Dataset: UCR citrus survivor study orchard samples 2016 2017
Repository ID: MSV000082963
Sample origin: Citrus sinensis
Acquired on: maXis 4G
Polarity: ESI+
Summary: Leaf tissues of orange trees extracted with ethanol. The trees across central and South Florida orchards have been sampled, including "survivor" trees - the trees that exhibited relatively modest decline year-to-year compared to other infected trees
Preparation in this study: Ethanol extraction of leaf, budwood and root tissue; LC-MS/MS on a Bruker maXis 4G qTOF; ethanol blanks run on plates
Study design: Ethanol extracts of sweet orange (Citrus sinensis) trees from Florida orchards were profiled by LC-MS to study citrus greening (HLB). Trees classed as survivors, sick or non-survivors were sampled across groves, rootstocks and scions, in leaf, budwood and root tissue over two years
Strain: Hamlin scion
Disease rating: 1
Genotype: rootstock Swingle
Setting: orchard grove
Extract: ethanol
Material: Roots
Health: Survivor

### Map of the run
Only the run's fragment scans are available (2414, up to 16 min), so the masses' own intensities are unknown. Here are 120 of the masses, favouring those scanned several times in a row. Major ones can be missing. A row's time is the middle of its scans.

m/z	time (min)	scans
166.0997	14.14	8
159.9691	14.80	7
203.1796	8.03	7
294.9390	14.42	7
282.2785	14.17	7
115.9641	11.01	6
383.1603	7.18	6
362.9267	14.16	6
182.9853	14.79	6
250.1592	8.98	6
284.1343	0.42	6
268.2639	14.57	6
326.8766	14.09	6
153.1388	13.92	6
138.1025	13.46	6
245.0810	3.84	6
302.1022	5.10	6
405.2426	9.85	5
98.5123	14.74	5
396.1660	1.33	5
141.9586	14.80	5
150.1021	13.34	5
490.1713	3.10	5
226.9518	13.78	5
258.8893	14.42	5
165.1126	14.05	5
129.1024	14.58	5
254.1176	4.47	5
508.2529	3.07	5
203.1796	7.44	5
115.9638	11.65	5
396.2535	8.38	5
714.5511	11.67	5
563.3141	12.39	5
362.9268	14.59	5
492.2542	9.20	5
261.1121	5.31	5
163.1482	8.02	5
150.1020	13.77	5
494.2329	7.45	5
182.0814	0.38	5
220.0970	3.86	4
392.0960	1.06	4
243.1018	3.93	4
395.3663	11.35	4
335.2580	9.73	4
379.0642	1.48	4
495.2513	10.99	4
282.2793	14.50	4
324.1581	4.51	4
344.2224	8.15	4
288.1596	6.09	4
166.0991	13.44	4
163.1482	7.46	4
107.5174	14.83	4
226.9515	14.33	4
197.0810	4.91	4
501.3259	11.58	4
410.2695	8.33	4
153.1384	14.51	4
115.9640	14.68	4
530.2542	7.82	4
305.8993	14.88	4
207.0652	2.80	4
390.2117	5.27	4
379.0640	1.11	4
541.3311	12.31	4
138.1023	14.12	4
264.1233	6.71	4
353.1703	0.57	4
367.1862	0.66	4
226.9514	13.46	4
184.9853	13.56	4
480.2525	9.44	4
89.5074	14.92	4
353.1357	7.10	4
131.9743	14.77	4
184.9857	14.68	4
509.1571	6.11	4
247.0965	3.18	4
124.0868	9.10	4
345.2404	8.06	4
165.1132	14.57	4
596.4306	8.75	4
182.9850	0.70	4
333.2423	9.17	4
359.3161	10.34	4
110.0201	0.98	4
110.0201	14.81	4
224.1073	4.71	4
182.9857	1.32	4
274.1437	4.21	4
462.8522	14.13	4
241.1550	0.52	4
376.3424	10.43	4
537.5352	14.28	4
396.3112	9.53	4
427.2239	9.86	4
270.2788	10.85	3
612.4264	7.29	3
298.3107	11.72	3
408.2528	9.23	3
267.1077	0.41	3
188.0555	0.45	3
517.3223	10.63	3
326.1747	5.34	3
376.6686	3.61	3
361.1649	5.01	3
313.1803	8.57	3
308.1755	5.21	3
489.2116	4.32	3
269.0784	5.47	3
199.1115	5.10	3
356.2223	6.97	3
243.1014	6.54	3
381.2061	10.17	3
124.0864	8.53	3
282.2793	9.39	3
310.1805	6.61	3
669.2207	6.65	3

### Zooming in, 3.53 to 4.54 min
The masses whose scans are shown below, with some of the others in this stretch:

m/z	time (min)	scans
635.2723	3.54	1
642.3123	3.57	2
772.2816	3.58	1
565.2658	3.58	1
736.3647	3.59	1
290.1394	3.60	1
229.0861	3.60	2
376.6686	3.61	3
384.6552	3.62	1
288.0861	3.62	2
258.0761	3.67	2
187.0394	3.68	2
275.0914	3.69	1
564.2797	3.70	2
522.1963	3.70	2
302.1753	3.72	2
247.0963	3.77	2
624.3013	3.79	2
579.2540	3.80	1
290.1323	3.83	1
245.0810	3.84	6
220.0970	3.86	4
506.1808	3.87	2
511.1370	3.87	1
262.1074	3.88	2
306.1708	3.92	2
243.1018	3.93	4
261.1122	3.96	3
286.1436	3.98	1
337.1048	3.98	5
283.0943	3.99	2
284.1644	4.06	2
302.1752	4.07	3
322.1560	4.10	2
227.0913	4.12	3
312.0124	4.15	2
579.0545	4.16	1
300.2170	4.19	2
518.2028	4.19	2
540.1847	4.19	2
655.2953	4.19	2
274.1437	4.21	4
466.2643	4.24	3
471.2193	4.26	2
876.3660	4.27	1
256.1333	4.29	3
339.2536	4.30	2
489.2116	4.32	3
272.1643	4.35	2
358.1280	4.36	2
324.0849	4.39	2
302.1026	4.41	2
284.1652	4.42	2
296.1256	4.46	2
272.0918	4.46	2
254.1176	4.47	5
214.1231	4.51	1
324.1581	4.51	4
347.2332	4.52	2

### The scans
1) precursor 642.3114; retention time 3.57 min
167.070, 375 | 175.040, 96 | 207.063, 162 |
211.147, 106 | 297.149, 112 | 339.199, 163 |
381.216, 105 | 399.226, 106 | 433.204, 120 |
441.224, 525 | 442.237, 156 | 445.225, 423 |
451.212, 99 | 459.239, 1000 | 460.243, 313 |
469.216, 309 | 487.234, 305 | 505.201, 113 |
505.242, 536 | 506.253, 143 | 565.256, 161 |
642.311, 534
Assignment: Ion formula probably C31H48NO13+. Another ion of the same compound would help confirm this. Estimated probability 0.70.
Assigned peaks: 167.070 = C9H11O3+ | 297.149 = C19H21O3+ | 339.199 = C25H25N+• | 381.216 = C20H31NO6+• | 399.226 = C20H33NO7+• | 445.225 = C28H31NO4+• | 459.239 = C26H35O7+ (C5H13NO6 lost) | 505.242 = C27H37O9+ (C4H11NO4 lost) | 506.253 = C30H36NO6+ | 642.311 = C31H48NO13+ precursor

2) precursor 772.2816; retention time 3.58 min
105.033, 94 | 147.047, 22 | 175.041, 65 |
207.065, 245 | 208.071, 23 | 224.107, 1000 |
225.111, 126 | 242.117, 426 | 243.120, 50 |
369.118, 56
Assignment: Ion formula probably C38H46NO16+. Estimated probability 0.61.
Assigned peaks: 105.033 = C7H5O+ | 207.065 = C11H11O4+ | 224.107 = C15H14NO+ | 242.117 = C15H16NO2+ | 369.118 = C17H21O9+

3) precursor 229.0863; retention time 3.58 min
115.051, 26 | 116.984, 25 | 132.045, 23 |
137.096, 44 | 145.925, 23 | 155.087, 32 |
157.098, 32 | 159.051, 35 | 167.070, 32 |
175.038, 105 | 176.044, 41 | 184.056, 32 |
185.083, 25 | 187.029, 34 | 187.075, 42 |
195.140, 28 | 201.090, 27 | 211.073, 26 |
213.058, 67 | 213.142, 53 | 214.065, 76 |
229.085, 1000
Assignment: Composition C14H13O3+; not identified further. May be an in-source fragment.

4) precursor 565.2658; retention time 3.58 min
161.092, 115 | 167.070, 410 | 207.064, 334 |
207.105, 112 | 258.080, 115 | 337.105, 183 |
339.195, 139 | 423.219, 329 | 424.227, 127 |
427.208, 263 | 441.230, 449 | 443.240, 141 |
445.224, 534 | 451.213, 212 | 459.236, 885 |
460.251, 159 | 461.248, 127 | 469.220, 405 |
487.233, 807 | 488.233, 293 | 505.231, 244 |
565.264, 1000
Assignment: Ion formula probably C29H41O11+. This scan alone may not settle the call.

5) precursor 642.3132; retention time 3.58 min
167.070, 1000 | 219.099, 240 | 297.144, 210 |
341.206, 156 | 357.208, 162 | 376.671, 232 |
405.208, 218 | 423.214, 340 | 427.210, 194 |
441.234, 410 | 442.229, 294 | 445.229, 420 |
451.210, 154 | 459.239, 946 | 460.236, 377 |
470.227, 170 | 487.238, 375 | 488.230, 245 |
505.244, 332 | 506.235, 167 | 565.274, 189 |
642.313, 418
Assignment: Ion formula probably C31H48NO13+. Another ion of the same compound would help confirm this. Estimated probability 0.65.
Assigned peaks: 167.070 = C9H11O3+ | 441.234 = C19H37O11+ | 442.229 = C18H36NO11+ | 445.229 = C18H37O12+ (C13H11NO lost) | 459.239 = C26H35O7+ (C5H13NO6 lost) | 487.238 = C20H39O13+ (C11H9N lost) | 505.244 = C27H37O9+ (C4H11NO4 lost) | 506.235 = C23H38O12+• | 565.274 = C25H43NO13+• | 642.313 = C31H48NO13+ precursor

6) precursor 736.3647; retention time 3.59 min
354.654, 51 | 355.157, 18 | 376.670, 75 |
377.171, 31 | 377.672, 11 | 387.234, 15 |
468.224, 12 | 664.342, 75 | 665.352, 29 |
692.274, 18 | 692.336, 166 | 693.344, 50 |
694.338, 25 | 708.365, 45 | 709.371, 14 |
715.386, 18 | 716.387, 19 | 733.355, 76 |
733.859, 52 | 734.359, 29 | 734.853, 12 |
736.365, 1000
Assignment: Likely formula C35H51N7O9 ([M+Na]+, ion C35H51N7NaO9+).

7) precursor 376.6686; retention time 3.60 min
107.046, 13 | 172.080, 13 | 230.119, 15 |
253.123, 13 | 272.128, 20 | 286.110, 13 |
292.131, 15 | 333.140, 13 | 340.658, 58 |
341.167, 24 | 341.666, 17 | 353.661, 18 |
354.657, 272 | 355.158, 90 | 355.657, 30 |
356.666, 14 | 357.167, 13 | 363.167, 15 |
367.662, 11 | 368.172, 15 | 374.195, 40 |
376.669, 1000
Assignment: Likely inorganic or metal-containing ion. This scan alone may not settle the call. Estimated probability 0.78.

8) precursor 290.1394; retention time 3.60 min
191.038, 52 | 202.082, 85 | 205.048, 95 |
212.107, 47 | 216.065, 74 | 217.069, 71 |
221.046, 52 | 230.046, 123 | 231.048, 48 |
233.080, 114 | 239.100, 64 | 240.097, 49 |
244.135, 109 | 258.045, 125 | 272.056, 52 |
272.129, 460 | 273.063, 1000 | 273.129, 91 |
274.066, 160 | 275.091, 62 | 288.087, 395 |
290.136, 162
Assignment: Ion formula probably C16H20NO4+. This scan alone may not settle the call. Some main peaks are unassigned, so the spectrum may be mixed.

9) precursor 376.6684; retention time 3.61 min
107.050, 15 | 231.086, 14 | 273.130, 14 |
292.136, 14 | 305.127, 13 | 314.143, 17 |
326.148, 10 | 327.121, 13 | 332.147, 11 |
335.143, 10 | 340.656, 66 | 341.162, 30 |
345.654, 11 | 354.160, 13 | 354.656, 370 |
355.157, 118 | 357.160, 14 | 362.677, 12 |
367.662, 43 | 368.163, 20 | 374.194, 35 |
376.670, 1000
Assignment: Likely inorganic or metal-containing ion. This scan alone may not settle the call. Estimated probability 0.78.

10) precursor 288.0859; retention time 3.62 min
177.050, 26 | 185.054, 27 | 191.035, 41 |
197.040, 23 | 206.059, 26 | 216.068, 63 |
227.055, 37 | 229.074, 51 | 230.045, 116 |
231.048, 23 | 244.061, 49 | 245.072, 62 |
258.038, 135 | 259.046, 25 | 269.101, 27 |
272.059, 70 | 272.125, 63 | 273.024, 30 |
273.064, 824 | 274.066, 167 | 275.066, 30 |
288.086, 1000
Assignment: Ion formula probably C15H14NO5+. This scan alone may not settle the call. Estimated probability 0.79.
Assigned peaks: 230.045 = C12H8NO4+ (C3H6O lost) | 244.061 = C13H10NO4+ (C2H4O lost) | 273.064 = C14H11NO5+• | 288.086 = C15H14NO5+ precursor
Chance of each structure for C15H13NO5 [M+H]+: Citrusinine II, COc1c(O)cc(O)c2c(=O)c3cccc(O)c3n(C)c12 0.11 | not listed 0.89

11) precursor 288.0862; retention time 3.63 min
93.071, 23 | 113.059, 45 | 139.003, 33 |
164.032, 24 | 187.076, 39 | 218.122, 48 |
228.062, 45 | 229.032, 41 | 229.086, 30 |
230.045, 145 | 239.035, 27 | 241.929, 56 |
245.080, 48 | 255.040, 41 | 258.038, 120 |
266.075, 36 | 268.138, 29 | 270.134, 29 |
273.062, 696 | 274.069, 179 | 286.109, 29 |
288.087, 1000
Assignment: Composition C15H14NO5+; not identified further. This scan alone may not settle the call.

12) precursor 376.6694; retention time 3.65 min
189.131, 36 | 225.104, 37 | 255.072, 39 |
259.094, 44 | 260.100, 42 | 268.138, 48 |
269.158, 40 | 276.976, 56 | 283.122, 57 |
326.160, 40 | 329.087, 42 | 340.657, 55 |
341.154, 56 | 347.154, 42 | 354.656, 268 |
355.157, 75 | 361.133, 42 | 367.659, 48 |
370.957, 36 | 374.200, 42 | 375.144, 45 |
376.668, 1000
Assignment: Likely inorganic or metal-containing ion. This scan alone may not settle the call. Estimated probability 0.72.

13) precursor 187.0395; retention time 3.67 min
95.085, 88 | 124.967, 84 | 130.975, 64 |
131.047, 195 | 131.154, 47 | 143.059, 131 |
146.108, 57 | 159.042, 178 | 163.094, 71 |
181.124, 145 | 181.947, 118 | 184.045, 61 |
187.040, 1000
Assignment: Composition C11H7O3+; not identified further. This scan alone may not settle the call.

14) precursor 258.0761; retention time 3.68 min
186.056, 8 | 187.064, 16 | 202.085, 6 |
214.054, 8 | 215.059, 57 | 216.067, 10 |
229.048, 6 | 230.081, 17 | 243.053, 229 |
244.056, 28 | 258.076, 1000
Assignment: Likely formula C14H11NO4 ([M+H]+, ion C14H12NO4+). Estimated probability 0.91.
Assigned peaks: 215.059 = C12H9NO3+• | 230.081 = C13H12NO3+ (CO lost) | 243.053 = C13H9NO4+• | 258.076 = C14H12NO4+ precursor

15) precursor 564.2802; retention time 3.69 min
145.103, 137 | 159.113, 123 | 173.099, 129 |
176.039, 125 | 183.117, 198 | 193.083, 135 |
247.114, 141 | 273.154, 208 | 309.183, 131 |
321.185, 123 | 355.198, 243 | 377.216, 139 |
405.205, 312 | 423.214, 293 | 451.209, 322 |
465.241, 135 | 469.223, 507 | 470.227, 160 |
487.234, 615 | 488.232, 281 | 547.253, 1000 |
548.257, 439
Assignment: Ion formula probably C29H42NO10+. This scan alone may not settle the call. Estimated probability 0.79.
Assigned peaks: 183.117 = C14H15+ | 321.185 = C22H25O2+ | 355.198 = C18H29NO6+• | 377.216 = C18H33O8+ (C11H9NO2 lost) | 405.205 = C26H29O4+ | 469.223 = C27H33O7+ | 487.234 = C27H35O8+ (C2H7NO2 lost) | 547.253 = C29H39O10+ (NH3 lost)

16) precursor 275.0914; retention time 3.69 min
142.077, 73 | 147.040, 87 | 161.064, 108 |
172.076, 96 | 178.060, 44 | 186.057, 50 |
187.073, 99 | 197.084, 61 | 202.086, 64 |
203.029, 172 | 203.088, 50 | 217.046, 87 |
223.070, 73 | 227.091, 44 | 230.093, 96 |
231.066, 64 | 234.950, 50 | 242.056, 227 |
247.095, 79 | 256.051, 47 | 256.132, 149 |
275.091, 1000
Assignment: Ion formula probably C15H15O5+. This scan alone may not settle the call.

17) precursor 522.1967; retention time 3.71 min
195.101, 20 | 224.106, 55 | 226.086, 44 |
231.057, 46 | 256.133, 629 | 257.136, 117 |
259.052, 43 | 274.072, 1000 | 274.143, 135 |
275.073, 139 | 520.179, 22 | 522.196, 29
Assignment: Ion formula probably C25H32NO11+. This scan alone may not settle the call. Estimated probability 0.77.
Assigned peaks: 226.086 = C14H12NO2+ | 256.133 = C16H18NO2+ | 274.072 = C14H12NO5+ | 522.196 = C25H32NO11+ precursor

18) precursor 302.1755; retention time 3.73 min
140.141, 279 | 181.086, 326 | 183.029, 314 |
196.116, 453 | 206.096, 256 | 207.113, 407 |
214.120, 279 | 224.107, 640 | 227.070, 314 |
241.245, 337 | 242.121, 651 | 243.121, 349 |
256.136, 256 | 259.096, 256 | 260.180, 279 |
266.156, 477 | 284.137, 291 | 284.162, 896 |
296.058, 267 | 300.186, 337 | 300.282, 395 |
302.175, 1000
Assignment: Composition C18H24NO3+; not identified further. This scan alone may not settle the call. Some main peaks are unassigned, so the spectrum may be mixed.

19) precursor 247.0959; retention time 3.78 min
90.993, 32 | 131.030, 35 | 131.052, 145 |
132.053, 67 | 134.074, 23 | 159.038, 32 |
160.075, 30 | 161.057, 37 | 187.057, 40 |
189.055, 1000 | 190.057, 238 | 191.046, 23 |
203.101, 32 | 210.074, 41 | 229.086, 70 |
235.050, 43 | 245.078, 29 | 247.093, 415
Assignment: [M+H]+ of C14H14O4; best candidate, uncertain: Diallyl phthalate, C=CCOC(=O)c1ccccc1C(=O)OCC=C. This scan alone may not settle the call. Estimated probability 0.51.
Assigned peaks: 189.055 = C11H9O3+ (C3H6O lost) | 229.086 = C14H13O3+ (H2O lost)
Chance of each structure for C14H14O4 [M+H]+: Diallyl phthalate, C=CCOC(=O)c1ccccc1C(=O)OCC=C 0.51 | not listed 0.49

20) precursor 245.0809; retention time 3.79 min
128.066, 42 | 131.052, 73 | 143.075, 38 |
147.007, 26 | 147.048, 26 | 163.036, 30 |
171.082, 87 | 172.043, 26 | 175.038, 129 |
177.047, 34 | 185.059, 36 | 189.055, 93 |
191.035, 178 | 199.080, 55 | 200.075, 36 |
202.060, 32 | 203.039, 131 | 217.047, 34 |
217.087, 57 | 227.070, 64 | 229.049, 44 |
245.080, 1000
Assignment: Composition C14H13O4+; not identified further.

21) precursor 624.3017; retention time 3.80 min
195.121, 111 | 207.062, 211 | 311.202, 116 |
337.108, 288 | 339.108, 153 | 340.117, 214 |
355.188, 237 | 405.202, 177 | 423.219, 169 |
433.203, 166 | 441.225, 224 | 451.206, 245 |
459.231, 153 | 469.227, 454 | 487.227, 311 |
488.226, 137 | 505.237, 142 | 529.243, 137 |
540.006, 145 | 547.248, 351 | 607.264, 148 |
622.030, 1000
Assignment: Ion formula probably C31H46NO12+. This scan alone may not settle the call.

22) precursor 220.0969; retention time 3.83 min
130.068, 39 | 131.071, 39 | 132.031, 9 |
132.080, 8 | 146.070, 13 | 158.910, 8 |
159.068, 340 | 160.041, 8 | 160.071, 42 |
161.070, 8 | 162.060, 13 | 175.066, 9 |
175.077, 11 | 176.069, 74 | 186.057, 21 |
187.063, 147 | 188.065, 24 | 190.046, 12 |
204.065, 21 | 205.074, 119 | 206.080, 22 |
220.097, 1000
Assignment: Composition C12H14NO3+; not identified further. This scan alone may not settle the call. Estimated probability 0.97.
Assigned peaks: 131.071 = C6H11O3+ (C6H3N lost) | 159.068 = C10H9NO+• | 187.063 = C11H9NO2+• | 204.065 = C11H10NO3+ (CH4 lost) | 205.074 = C11H11NO3+• | 206.080 = C11H12NO3+ (CH2 lost) | 220.097 = C12H14NO3+ precursor

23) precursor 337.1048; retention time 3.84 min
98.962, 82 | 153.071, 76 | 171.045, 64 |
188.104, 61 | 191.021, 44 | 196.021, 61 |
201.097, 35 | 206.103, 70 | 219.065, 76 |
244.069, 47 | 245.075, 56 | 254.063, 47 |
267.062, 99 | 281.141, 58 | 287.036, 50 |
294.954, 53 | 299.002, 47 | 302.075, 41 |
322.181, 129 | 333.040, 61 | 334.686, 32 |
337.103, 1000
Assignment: Ion formula probably C18H18NaO5+. Another ion of the same compound would help confirm this.

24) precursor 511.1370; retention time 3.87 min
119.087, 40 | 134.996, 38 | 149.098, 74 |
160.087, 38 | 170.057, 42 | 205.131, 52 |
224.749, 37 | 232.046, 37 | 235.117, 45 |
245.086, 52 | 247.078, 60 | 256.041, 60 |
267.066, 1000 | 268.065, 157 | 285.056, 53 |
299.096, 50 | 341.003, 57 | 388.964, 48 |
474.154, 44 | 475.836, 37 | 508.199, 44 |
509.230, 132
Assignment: Composition C28H24NaO8+; not identified further. Estimated probability 0.92. Class: Coumarins and derivatives. Another ion of the same compound would help confirm this.
Assigned peaks: 267.066 = C16H11O4+

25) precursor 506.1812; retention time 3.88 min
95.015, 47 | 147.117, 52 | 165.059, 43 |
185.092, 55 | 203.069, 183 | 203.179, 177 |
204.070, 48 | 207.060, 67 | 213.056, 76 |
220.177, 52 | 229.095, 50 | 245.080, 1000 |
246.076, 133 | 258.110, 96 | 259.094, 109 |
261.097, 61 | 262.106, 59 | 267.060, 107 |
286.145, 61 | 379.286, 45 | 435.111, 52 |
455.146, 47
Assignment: Ion formula probably C28H28NO8+. Estimated probability 0.62.
Assigned peaks: 147.117 = C11H15+ | 245.080 = C14H13O4+ | 246.076 = C13H12NO4+ | 261.097 = C11H17O7+ | 286.145 = C17H20NO3+

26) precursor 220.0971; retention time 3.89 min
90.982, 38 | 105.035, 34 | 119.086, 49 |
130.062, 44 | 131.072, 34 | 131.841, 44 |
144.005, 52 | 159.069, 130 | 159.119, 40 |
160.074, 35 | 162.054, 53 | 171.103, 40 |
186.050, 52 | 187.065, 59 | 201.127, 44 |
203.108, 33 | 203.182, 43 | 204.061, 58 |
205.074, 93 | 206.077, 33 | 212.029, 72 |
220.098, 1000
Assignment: Composition C12H14NO3+; not identified further.

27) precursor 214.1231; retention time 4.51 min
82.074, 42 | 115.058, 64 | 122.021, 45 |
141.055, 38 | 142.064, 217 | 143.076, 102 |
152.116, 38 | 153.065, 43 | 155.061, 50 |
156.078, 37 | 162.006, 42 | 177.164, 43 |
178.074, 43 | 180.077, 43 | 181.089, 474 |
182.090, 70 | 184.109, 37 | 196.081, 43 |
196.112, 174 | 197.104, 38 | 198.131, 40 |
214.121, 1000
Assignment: Ion formula probably C14H16NO+. This scan alone may not settle the call. Estimated probability 0.70.
Assigned peaks: 142.064 = C10H8N+ (C4H8O lost) | 181.089 = C13H11N+• | 196.112 = C14H14N+ (H2O lost) | 214.121 = C14H16NO+ precursor

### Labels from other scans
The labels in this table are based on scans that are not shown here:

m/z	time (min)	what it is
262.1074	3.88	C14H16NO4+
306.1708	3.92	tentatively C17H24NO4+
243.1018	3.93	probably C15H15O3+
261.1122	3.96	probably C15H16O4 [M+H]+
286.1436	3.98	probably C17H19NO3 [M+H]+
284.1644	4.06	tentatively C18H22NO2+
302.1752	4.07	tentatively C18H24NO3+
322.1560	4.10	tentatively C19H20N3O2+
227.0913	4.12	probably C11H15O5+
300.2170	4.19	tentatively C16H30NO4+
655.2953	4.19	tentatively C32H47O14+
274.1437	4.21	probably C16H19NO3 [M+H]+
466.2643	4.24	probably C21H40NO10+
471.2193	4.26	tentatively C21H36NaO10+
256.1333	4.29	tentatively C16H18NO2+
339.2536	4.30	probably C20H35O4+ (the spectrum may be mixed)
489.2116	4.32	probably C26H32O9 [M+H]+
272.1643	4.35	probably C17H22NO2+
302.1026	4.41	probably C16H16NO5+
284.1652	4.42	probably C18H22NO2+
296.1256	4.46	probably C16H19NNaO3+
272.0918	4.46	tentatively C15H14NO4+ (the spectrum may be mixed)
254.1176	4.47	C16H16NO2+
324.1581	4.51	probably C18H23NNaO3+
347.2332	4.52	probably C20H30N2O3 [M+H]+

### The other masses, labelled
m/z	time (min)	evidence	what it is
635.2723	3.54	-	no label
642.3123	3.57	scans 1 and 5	tentatively C31H48NO13+
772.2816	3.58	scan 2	tentatively C38H46NO16+
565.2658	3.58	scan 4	tentatively C29H41O11+
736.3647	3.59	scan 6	probably C35H51N7O9 [M+Na]+
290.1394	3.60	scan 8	tentatively C16H20NO4+ (the spectrum may be mixed)
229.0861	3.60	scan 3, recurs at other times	probably C14H13O3+ (perhaps background, or a peak's tail)
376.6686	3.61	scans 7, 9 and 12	probably an inorganic or metal-containing ion
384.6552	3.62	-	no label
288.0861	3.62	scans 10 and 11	tentatively C15H14NO5+
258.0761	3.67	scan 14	probably C14H11NO4 [M+H]+
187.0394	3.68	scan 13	probably C11H7O3+
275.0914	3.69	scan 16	tentatively C15H15O5+
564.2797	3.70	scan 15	tentatively C29H42NO10+
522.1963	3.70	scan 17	tentatively C25H32NO11+
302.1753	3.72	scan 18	probably C18H24NO3+ (the spectrum may be mixed)
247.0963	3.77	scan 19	tentatively Diallyl phthalate, C14H14O4 [M+H]+, usually a lab contaminant
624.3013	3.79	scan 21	tentatively C31H46NO12+
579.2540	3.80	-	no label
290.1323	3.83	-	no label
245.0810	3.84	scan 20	probably C14H13O4+
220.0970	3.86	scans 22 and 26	probably C12H14NO3+
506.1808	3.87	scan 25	tentatively C28H28NO8+
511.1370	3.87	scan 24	probably C28H24NaO8+
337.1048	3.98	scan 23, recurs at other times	tentatively C18H18NaO5+ (perhaps background, or a peak's tail)
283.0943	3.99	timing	probably [M+Na]+ of the molecule that gives 261.1122 (C15H16O4)
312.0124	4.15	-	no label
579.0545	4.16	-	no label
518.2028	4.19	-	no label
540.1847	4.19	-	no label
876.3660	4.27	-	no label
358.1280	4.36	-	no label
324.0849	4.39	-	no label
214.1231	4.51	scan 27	tentatively C14H16NO+

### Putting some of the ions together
- At 3.96 min, 2 masses probably come from one molecule, C15H16O4: 261.1122 [M+H]+ and 283.0943 [M+Na]+.